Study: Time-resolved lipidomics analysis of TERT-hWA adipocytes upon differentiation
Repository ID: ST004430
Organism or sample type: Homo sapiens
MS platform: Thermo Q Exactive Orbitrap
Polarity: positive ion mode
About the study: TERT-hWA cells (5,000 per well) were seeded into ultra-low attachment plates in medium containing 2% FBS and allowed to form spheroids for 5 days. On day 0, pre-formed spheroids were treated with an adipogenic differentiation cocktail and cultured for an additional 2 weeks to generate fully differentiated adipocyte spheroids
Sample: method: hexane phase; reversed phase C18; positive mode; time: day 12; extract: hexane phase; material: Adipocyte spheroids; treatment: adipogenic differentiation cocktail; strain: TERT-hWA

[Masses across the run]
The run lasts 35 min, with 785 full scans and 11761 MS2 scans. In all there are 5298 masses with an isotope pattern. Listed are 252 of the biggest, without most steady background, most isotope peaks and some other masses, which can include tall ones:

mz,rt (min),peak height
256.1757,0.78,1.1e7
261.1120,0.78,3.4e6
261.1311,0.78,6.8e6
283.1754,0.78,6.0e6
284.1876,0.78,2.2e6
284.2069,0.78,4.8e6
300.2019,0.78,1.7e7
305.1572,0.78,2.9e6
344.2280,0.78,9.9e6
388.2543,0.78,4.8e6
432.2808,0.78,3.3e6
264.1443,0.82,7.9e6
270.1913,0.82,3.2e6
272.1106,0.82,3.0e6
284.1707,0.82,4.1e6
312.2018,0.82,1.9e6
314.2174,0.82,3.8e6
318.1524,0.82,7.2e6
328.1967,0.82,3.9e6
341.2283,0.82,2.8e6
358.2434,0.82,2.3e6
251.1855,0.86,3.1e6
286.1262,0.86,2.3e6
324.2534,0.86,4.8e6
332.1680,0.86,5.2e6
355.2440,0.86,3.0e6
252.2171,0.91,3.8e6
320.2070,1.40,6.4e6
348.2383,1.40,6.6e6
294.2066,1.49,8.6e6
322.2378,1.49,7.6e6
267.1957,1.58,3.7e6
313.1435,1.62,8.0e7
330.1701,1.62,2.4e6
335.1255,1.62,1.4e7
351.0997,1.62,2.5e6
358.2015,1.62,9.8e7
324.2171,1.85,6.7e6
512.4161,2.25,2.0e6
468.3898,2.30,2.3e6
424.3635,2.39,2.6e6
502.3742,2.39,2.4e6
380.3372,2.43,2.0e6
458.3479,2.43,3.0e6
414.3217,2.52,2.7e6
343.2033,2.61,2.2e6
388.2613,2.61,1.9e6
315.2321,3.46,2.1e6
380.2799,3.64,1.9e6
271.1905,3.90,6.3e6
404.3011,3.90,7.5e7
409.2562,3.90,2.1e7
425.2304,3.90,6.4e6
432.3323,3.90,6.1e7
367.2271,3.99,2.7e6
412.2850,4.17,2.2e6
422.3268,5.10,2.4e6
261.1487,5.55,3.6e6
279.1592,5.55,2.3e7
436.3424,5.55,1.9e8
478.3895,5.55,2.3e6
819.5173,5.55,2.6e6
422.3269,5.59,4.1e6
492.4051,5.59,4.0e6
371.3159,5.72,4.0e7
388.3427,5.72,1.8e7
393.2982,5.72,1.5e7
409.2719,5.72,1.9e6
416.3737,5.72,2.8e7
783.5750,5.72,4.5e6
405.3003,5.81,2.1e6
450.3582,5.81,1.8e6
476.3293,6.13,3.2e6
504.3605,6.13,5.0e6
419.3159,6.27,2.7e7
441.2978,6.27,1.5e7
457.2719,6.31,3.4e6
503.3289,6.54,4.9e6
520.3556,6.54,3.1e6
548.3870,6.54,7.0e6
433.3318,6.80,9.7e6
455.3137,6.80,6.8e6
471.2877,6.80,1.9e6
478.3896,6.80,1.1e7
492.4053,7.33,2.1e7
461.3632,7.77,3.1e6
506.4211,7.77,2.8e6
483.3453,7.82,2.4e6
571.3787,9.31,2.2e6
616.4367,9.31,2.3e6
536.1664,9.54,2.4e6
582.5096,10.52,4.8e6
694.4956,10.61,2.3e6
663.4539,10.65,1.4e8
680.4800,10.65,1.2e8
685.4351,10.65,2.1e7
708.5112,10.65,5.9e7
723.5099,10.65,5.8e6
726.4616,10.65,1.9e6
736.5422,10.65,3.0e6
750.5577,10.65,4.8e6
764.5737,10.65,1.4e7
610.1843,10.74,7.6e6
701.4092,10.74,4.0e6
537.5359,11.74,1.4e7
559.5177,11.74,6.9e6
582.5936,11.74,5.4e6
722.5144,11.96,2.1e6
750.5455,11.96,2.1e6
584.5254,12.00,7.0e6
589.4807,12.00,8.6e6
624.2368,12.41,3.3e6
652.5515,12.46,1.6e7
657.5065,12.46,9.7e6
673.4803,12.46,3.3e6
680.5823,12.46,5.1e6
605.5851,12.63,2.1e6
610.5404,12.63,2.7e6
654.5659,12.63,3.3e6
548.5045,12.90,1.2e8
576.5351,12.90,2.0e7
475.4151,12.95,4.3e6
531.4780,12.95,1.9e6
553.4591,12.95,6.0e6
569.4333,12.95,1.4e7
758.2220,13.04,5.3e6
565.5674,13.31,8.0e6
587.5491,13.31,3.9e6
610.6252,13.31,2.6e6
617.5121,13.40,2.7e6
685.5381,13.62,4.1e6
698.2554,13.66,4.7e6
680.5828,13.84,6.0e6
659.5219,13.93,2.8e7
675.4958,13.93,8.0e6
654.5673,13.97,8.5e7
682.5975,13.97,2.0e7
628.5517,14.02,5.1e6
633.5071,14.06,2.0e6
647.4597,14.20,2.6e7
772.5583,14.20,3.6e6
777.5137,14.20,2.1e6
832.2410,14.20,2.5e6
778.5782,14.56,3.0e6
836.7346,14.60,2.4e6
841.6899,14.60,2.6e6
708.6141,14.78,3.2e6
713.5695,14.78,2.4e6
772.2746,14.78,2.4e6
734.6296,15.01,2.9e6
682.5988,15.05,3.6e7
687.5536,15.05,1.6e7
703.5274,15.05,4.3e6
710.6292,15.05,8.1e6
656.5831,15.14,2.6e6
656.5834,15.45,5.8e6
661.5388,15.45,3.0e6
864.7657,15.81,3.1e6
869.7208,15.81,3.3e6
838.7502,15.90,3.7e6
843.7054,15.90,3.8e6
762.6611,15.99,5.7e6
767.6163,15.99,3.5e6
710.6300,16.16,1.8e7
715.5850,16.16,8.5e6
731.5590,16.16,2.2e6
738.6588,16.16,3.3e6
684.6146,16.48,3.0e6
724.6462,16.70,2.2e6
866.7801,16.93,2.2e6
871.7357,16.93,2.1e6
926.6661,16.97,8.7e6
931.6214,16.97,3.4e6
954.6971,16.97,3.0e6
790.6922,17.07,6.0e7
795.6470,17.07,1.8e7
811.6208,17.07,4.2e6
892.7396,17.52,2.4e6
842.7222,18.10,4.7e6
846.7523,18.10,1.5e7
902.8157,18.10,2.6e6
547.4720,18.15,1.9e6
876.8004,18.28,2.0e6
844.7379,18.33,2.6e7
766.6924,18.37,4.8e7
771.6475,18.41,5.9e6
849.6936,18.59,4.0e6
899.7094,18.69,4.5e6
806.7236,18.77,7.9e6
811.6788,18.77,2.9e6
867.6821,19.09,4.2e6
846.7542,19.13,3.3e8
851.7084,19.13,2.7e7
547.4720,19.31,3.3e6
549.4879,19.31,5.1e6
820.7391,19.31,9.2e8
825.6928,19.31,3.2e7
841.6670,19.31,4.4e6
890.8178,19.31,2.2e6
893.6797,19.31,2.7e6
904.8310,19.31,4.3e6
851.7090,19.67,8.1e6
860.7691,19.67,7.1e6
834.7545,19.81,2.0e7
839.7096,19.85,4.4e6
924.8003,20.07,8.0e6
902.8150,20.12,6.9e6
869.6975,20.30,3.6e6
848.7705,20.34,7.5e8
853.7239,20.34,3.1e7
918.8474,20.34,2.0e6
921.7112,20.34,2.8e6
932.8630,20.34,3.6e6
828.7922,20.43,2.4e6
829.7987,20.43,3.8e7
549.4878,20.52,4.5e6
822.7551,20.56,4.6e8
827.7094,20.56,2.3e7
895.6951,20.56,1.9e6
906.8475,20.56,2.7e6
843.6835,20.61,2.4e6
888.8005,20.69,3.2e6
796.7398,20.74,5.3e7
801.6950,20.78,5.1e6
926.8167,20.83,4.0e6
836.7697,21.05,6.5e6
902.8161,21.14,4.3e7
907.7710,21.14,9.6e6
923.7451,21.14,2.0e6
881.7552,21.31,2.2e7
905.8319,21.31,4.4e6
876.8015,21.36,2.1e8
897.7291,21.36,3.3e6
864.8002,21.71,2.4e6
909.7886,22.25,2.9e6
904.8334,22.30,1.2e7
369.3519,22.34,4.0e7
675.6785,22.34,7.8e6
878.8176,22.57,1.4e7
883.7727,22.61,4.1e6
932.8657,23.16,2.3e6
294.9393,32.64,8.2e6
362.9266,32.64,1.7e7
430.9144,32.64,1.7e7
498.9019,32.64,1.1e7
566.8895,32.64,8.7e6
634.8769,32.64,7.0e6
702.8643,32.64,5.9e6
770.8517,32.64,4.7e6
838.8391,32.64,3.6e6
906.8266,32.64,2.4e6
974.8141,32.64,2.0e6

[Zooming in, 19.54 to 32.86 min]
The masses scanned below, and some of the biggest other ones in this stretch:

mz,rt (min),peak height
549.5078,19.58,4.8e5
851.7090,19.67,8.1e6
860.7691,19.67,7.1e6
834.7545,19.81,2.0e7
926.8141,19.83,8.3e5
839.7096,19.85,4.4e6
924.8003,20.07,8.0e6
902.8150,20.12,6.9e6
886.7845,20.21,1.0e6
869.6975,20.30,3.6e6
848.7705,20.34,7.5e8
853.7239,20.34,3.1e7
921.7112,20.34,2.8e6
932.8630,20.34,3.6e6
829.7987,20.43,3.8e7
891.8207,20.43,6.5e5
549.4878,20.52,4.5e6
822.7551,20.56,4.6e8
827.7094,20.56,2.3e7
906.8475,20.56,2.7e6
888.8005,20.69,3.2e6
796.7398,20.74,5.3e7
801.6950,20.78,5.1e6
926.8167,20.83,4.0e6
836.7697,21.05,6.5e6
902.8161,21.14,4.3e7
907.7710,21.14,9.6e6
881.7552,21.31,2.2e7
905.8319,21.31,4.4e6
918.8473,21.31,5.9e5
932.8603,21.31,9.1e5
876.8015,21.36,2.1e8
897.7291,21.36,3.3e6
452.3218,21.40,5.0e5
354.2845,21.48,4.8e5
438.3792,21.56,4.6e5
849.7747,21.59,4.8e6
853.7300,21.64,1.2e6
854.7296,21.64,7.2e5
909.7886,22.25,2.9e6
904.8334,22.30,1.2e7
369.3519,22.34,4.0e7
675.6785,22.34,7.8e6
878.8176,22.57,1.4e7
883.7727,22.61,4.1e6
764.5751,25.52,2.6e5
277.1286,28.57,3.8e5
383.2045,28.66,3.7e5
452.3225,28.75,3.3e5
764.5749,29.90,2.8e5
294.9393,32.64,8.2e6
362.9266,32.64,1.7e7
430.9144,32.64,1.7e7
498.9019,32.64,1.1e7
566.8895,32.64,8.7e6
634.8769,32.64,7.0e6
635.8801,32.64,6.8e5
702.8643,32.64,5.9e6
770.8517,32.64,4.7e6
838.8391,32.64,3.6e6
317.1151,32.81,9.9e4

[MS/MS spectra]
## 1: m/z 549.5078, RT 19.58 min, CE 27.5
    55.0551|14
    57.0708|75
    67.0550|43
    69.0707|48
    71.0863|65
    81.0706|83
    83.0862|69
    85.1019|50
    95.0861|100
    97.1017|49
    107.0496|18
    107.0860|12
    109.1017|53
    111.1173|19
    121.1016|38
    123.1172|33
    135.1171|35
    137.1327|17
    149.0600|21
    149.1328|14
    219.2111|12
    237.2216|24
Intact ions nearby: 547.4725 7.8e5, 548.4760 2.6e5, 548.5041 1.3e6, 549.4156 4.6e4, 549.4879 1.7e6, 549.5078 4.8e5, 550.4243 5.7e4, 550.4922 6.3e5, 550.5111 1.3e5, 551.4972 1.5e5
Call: Likely Irganox 1076, CCCCCCCCCCCCCCCCCCOC(=O)CCc1cc(C(C)(C)C)c(O)c(C(C)(C)C)c1 or a close isomer (C35H62O3, [M+NH4]+). (p = 0.76) Likely class: Fatty Acyls. What was isolated is the M+1 isotope of that ion. The spectrum may be mixed.

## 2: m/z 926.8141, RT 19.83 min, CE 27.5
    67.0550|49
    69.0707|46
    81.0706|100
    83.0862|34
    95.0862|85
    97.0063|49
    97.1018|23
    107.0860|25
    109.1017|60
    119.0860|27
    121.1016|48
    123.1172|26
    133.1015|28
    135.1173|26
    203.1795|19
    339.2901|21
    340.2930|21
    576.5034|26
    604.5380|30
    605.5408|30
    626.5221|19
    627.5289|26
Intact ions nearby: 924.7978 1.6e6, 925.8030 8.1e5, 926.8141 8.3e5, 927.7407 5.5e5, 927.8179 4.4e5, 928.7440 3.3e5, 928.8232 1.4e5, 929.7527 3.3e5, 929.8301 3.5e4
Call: Tentative composition C59H108NO6+. (p = 0.78).
Fragment ions: m/z 605.5408 C38H71NO4+• | m/z 576.5034 C36H66NO4+ | m/z 339.2901 C21H39O3+ | m/z 203.1795 C15H23+ | m/z 135.1173 C10H15+ | m/z 133.1015 C10H13+ | m/z 123.1172 C9H15+ | m/z 121.1016 C9H13+ | m/z 119.0860 C9H11+ | m/z 109.1017 C8H13+ | m/z 107.0860 C8H11+ | m/z 97.1018 C7H13+ | m/z 95.0862 C7H11+ | m/z 83.0862 C6H11+ | m/z 81.0706 C6H9+ | m/z 69.0707 C5H9+ | m/z 67.0550 C5H7+

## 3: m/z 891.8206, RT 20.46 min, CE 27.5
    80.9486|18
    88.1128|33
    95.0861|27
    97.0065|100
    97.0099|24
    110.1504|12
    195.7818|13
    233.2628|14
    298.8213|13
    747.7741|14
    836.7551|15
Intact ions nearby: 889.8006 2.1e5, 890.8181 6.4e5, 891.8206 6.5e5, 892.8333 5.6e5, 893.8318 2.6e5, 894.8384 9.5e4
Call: Tentative composition C56H108NO6+. What was isolated is the M+1 isotope of that ion.

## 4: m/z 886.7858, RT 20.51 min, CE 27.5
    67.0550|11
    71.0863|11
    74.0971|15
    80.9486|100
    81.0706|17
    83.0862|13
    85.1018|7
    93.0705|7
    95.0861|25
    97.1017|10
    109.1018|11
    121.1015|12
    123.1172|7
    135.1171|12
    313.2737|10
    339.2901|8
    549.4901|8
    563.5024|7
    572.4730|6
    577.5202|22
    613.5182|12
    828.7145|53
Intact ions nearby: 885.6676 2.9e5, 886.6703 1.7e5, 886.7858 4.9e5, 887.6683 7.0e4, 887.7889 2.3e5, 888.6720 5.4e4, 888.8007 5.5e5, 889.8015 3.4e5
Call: Ion formula C56H104NO6+; adduct and structure open. (p = 0.94). Likely class: Glycerolipids.
Fragment ions: m/z 828.7145 C52H94NO6+ | m/z 577.5202 C37H69O4+ | m/z 549.4901 C35H65O4+ | m/z 339.2901 C21H39O3+ | m/z 313.2737 C19H37O3+ | m/z 135.1171 C10H15+ | m/z 123.1172 C9H15+ | m/z 121.1015 C9H13+ | m/z 109.1018 C8H13+ | m/z 97.1017 C7H13+ | m/z 95.0861 C7H11+ | m/z 93.0705 C7H9+ | m/z 85.1018 C6H13+ | m/z 83.0862 C6H11+ | m/z 81.0706 C6H9+ | m/z 71.0863 C5H11+ | m/z 67.0550 C5H7+

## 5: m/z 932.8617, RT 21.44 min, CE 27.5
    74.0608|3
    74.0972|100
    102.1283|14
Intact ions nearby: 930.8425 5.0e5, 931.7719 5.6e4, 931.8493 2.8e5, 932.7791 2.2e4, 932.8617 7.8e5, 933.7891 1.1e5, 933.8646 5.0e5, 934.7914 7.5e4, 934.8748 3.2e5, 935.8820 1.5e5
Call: Ion formula C59H114NO6+; adduct and structure open. (p = 0.94) Likely class: Glycerolipids. This scan alone may not settle the call.

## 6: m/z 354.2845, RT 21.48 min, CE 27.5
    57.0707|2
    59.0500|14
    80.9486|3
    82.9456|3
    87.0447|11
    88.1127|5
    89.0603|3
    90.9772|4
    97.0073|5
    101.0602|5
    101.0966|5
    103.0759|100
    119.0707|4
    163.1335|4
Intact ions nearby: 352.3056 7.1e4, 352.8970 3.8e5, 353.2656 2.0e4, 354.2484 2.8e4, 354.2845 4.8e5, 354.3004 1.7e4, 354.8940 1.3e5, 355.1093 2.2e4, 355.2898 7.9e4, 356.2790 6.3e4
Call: Tentatively CCCCOCCOCCOCOCCOCCOCCCC (C17H36O6, [M+NH4]+). (p = 0.60).
Fragment ions: m/z 103.0759 C5H11O2+ | m/z 101.0966 C6H13O+ | m/z 101.0602 C5H9O2+ | m/z 87.0447 C4H7O2+ | m/z 59.0500 C3H7O+
Candidates for C17H36O6 [M+NH4]+, with the chance of each: CCCCOCCOCCOCOCCOCCOCCCC: 0.60 | other: 0.40

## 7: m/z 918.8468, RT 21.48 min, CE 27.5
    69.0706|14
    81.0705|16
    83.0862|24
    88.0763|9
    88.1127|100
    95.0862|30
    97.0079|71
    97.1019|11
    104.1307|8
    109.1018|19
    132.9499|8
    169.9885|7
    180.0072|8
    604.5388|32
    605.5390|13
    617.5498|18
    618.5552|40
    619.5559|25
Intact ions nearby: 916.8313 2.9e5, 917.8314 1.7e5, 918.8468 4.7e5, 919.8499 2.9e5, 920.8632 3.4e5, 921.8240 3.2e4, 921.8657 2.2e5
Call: Tentative composition C58H112NO6+. This scan alone may not settle the call. (p = 0.69).
Fragment ions: m/z 619.5559 C39H73NO4+• | m/z 605.5390 C38H71NO4+• | m/z 109.1018 C8H13+ | m/z 97.1019 C7H13+ | m/z 95.0862 C7H11+ | m/z 83.0862 C6H11+ | m/z 81.0705 C6H9+ | m/z 69.0706 C5H9+

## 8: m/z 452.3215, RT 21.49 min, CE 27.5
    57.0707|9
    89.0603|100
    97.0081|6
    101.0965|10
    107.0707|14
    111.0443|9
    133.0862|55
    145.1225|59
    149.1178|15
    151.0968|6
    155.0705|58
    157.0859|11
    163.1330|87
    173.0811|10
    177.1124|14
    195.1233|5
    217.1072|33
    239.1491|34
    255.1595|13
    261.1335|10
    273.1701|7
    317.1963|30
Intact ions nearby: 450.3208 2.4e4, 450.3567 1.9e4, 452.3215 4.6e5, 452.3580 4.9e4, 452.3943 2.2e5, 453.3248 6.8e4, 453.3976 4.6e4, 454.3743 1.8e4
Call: Likely Bis[2-(2-butoxyethoxy)ethyl] hexandioate, CCCCOCCOCCOC(=O)CCCCC(=O)OCCOCCOCCCC (C22H42O8, [M+NH4]+). (p = 0.72).
Fragment ions: m/z 239.1491 C10H23O6+ | m/z 217.1072 C10H17O5+ | m/z 195.1233 C8H19O5+ | m/z 177.1124 C8H17O4+ | m/z 173.0811 C8H13O4+ | m/z 163.1330 C8H19O3+ (piece *OCCOCCOCCCC) | m/z 157.0859 C8H13O3+ | m/z 155.0705 C8H11O3+ | m/z 151.0968 C6H15O4+ | m/z 149.1178 C7H17O3+ | m/z 145.1225 C8H17O2+ (piece *CCOCCOCCCC) | m/z 133.0862 C6H13O3+ | m/z 111.0443 C6H7O2+ | m/z 107.0707 C4H11O3+ | m/z 101.0965 C6H13O+ (piece *CCOCCCC) | m/z 89.0603 C4H9O2+ | m/z 57.0707 C4H9+ (piece *CCCC)
Candidates for C22H42O8 [M+NH4]+, with the chance of each: Bis[2-(2-butoxyethoxy)ethyl] hexandioate, CCCCOCCOCCOC(=O)CCCCC(=O)OCCOCCOCCCC: 0.72 | other: 0.28

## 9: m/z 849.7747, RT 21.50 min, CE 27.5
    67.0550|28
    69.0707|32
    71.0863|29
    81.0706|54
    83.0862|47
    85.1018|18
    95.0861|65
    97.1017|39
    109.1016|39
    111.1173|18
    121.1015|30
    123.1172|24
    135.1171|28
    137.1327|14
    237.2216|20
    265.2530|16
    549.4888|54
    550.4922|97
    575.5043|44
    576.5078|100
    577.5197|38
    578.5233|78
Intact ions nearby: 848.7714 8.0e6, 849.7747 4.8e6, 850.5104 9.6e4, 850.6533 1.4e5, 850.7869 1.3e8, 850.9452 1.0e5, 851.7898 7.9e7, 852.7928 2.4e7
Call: Ion formula C53H102NO6+; adduct and structure open. (p = 0.97) Likely class: Glycerolipids. What was isolated is the M+1 isotope of that ion.

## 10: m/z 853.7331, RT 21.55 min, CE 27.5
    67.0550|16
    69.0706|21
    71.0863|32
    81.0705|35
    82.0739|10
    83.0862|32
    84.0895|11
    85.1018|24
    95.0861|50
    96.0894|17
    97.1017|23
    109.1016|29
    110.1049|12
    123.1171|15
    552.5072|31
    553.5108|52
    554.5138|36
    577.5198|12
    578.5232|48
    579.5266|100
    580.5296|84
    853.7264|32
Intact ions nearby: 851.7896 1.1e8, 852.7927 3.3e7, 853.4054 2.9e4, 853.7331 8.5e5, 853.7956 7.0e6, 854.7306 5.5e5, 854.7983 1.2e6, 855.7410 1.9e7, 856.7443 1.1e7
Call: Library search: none. Formula: undetermined. By mass alone: 123.1171 C9H15+, 109.1016 C8H13+, 97.1017 C7H13+, 95.0861 C7H11+, 85.1018 C6H13+, 83.0862 C6H11+, 81.0705 C6H9+, 71.0863 C5H11+, 69.0706 C5H9+, 67.0550 C5H7+. The spectrum may be mixed.

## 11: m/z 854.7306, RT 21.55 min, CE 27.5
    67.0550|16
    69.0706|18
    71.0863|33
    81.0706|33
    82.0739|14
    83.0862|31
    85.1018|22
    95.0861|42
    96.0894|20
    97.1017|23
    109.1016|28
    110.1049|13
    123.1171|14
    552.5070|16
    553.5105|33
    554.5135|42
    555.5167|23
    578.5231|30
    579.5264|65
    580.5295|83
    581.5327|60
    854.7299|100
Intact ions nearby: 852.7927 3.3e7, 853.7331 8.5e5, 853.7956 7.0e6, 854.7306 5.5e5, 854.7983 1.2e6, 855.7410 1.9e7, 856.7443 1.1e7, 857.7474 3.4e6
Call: Ion formula C53H98NaO6+; adduct and structure open. What was isolated is the M+1 isotope of that ion. The spectrum may be mixed.

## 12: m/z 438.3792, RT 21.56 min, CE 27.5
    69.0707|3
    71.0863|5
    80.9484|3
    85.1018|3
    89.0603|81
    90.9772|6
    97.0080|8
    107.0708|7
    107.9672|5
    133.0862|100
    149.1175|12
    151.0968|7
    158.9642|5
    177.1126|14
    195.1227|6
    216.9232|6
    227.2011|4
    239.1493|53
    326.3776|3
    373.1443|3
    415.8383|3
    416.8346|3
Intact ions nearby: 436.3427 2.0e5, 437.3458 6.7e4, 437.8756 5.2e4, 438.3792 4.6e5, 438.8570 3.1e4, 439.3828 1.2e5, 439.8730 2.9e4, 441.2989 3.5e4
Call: C23H52NO6+; most likely C23H48O6 as [M+NH4]+. No structure assigned. (p = 0.87). Likely class: Organooxygen compounds.
Fragment ions: m/z 239.1493 C10H23O6+ | m/z 227.2011 C14H27O2+ | m/z 195.1227 C8H19O5+ | m/z 151.0968 C6H15O4+ | m/z 149.1175 C7H17O3+ | m/z 107.0708 C4H11O3+ | m/z 71.0863 C5H11+
Candidates for C23H48O6 [M+NH4]+, with the chance of each: 2-[2-[2-[2-(2-tridecoxyethoxy)ethoxy]ethoxy]ethoxy]ethanol, CCCCCCCCCCCCCOCCOCCOCCOCCOCCO: 0.13 | CCCCCCCCCCCC(C)OCCOCCOCCOCCOCCO (in silico): 0.08 | CCCCCCCC(CCCCC)OCCOCCOCCOCCOCCO: 0.03 | other: 0.76

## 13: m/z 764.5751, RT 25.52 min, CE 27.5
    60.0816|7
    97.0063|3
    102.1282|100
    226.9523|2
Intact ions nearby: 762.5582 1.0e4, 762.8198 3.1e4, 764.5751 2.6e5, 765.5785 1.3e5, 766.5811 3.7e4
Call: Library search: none. Formula: undetermined. By mass alone: 102.1282 C6H16N+, 60.0816 C3H10N+.

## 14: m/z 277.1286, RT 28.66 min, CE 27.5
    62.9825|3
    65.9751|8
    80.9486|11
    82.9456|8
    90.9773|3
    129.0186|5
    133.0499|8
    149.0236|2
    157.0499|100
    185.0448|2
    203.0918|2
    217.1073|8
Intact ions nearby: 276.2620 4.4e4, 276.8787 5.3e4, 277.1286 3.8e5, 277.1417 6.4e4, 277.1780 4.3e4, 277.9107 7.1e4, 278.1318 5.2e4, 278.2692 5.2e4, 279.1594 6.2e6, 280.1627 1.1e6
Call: Likely Triethyl citrate, CCOC(=O)CC(O)(CC(=O)OCC)C(=O)OCC (C12H20O7, [M+H]+). (p = 0.88). Likely class: Carboxylic acids and derivatives.
Fragment ions: m/z 217.1073 C10H17O5+ | m/z 157.0499 C7H9O4+ | m/z 133.0499 C5H9O4+ | m/z 129.0186 C5H5O4+
Candidates for C12H20O7 [M+H]+, with the chance of each: Triethyl citrate, CCOC(=O)CC(O)(CC(=O)OCC)C(=O)OCC: 0.88 | other: 0.12

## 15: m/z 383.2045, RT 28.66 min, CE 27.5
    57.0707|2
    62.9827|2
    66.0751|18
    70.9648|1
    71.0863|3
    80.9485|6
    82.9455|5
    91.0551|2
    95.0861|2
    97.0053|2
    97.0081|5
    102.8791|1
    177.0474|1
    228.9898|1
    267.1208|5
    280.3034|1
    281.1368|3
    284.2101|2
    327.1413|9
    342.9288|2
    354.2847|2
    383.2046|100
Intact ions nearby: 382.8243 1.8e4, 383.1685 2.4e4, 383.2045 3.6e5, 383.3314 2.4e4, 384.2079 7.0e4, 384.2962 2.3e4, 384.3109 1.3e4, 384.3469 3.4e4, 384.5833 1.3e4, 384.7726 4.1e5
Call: Ion formula C18H32NaO7+; adduct and structure open.

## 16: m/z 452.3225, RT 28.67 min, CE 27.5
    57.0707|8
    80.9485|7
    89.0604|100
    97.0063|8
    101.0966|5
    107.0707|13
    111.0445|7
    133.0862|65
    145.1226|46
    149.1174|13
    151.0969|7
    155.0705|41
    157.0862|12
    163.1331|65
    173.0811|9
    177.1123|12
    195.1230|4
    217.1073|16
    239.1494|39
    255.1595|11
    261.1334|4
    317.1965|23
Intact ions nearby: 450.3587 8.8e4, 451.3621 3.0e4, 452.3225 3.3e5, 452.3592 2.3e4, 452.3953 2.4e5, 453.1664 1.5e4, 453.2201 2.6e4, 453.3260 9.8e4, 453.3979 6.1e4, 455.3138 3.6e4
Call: Likely Bis[2-(2-butoxyethoxy)ethyl] hexandioate, CCCCOCCOCCOC(=O)CCCCC(=O)OCCOCCOCCCC (C22H42O8, [M+NH4]+). (p = 0.72).
Fragment ions: m/z 239.1494 C10H23O6+ | m/z 217.1073 C10H17O5+ | m/z 195.1230 C8H19O5+ | m/z 177.1123 C8H17O4+ | m/z 173.0811 C8H13O4+ | m/z 163.1331 C8H19O3+ (piece *OCCOCCOCCCC) | m/z 157.0862 C8H13O3+ | m/z 155.0705 C8H11O3+ | m/z 151.0969 C6H15O4+ | m/z 149.1174 C7H17O3+ | m/z 145.1226 C8H17O2+ (piece *CCOCCOCCCC) | m/z 133.0862 C6H13O3+ | m/z 111.0445 C6H7O2+ | m/z 107.0707 C4H11O3+ | m/z 101.0966 C6H13O+ (piece *CCOCCCC) | m/z 89.0604 C4H9O2+ | m/z 57.0707 C4H9+ (piece *CCCC)
Candidates for C22H42O8 [M+NH4]+, with the chance of each: Bis[2-(2-butoxyethoxy)ethyl] hexandioate, CCCCOCCOCCOC(=O)CCCCC(=O)OCCOCCOCCCC: 0.72 | other: 0.28

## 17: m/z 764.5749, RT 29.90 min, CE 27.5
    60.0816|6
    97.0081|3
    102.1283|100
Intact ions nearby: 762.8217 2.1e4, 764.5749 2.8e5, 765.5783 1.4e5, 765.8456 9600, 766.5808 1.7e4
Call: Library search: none. Formula: undetermined. By mass alone: 102.1283 C6H16N+, 60.0816 C3H10N+.

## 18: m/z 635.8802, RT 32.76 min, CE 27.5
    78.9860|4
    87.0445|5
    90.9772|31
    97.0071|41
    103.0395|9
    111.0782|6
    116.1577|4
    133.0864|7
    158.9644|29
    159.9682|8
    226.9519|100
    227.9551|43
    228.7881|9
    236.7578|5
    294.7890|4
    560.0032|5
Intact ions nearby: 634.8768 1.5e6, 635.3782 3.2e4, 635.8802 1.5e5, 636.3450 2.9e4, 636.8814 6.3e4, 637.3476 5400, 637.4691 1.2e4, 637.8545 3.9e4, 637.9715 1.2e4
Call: Reads as inorganic or metal-containing ion. (p = 0.80)

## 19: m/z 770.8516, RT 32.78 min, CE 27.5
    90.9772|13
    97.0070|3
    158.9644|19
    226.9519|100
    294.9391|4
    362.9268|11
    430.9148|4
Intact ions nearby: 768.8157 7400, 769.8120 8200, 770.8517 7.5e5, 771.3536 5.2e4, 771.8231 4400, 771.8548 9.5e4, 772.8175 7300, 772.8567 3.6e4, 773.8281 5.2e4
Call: Reads as salt cluster ion. This scan alone may not settle the call. (p = 0.83)

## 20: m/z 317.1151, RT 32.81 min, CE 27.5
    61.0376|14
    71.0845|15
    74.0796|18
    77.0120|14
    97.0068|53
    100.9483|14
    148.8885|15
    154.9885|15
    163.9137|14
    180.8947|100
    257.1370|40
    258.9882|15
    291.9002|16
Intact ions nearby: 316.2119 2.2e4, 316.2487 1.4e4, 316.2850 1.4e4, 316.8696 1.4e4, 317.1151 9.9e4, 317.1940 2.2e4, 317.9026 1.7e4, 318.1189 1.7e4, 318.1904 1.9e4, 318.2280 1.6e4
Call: Ion formula C16H22KO4+; adduct and structure open. This ion alone may not settle the call. Much of the strong signal is not assigned to this ion.

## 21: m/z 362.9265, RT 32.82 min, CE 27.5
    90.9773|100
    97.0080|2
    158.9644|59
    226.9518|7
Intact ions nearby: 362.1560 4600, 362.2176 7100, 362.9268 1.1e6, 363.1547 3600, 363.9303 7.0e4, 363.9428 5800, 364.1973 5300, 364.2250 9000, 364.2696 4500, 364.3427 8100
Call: Reads as salt cluster ion. (p = 0.94)

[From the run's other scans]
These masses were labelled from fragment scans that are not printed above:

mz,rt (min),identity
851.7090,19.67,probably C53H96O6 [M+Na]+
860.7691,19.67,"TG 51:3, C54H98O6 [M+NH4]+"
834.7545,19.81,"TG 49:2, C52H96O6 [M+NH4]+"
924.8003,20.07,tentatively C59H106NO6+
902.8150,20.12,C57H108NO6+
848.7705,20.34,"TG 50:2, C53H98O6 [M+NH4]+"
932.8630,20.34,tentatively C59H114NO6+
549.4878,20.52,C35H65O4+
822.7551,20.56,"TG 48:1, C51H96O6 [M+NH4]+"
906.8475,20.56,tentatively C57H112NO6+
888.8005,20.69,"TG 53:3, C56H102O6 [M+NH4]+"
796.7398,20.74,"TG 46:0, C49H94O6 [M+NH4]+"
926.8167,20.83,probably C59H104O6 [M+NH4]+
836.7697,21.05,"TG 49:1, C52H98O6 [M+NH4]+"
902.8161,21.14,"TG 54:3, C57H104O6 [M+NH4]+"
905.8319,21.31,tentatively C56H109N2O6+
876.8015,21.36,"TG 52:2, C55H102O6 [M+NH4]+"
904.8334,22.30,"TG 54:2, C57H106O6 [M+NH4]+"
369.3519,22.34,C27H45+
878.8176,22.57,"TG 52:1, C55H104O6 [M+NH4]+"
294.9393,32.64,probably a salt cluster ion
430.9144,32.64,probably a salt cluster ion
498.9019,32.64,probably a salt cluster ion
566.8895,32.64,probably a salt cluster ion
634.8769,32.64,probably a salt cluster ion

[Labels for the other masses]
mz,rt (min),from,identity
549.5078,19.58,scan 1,perhaps an isotope peak of C35H66NO3+
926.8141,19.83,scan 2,tentatively C59H108NO6+
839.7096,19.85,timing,probably [M+Na]+ of the molecule that gives 834.7545 (TG 49:2)
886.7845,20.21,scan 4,C56H104NO6+
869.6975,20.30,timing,probably [M+K]+ of the molecule that gives 848.7705 (TG 50:2)
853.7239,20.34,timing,probably [M+Na]+ of the molecule that gives 848.7705 (TG 50:2)
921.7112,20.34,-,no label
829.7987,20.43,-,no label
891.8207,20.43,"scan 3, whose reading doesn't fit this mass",no label
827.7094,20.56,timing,probably [M+Na]+ of the molecule that gives 822.7551 (TG 48:1)
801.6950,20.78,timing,probably [M+Na]+ of the molecule that gives 796.7398 (TG 46:0)
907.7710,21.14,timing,probably [M+Na]+ of the molecule that gives 902.8161 (TG 54:3)
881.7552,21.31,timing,probably [M+Na]+ of the molecule that gives 876.8015 (TG 52:2)
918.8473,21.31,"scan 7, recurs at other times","tentatively C58H112NO6+ (perhaps background, or a peak's tail)"
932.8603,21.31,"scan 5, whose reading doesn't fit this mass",no label
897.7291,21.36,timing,probably [M+K]+ of the molecule that gives 876.8015 (TG 52:2)
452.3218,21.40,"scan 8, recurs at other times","likely Bis[2-(2-butoxyethoxy)ethyl] hexandioate, C22H42O8 [M+NH4]+, usually a lab contaminant (perhaps background, or a peak's tail)"
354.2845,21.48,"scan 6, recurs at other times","tentatively CCCCOCCOCCOCOCCOCCOCCCC, C17H36O6 [M+NH4]+, usually a lab contaminant (perhaps background, or a peak's tail)"
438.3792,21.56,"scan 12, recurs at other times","probably C23H48O6 [M+NH4]+ (perhaps background, or a peak's tail)"
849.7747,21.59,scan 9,perhaps an isotope peak of C53H102NO6+
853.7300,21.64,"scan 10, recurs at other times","no label (perhaps background, or a peak's tail)"
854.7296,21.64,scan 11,perhaps an isotope peak of C53H98NaO6+
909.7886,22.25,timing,probably [M+Na]+ of the molecule that gives 904.8334 (TG 54:2)
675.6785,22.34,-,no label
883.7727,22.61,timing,probably [M+Na]+ of the molecule that gives 878.8176 (TG 52:1)
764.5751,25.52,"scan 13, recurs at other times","no label (perhaps background, or a peak's tail)"
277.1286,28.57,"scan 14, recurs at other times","likely Triethyl citrate, C12H20O7 [M+H]+, usually a lab contaminant (perhaps background, or a peak's tail)"
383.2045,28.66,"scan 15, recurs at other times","probably C18H32NaO7+ (perhaps background, or a peak's tail)"
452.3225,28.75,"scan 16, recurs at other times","likely Bis[2-(2-butoxyethoxy)ethyl] hexandioate, C22H42O8 [M+NH4]+, usually a lab contaminant (perhaps background, or a peak's tail)"
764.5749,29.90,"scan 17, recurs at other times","no label (perhaps background, or a peak's tail)"
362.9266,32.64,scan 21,probably a salt cluster ion
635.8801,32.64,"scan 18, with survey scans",probably an isotope peak of 634.8769
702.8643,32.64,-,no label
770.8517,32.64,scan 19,probably a salt cluster ion
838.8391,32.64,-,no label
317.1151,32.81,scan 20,probably C16H22KO4+ (the spectrum may be mixed)

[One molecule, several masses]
- At 19.81 min, 2 masses probably come from one molecule, TG 49:2 (C52H96O6): 834.7545 [M+NH4]+ and 839.7096 [M+Na]+.
- At 20.34 min, 3 masses probably come from one molecule, TG 50:2 (C53H98O6): 848.7705 [M+NH4]+, 853.7239 [M+Na]+ and 869.6975 [M+K]+.
- At 20.56 min, 2 masses probably come from one molecule, TG 48:1 (C51H96O6): 822.7551 [M+NH4]+ and 827.7094 [M+Na]+.
- At 20.74 min, 2 masses probably come from one molecule, TG 46:0 (C49H94O6): 796.7398 [M+NH4]+ and 801.6950 [M+Na]+.
- At 21.14 min, 2 masses probably come from one molecule, TG 54:3 (C57H104O6): 902.8161 [M+NH4]+ and 907.7710 [M+Na]+.
- At 21.36 min, 3 masses probably come from one molecule, TG 52:2 (C55H102O6): 876.8015 [M+NH4]+, 881.7552 [M+Na]+ and 897.7291 [M+K]+.
- At 22.30 min, 2 masses probably come from one molecule, TG 54:2 (C57H106O6): 904.8334 [M+NH4]+ and 909.7886 [M+Na]+.
- At 22.57 min, 2 masses probably come from one molecule, TG 52:1 (C55H104O6): 878.8176 [M+NH4]+ and 883.7727 [M+Na]+.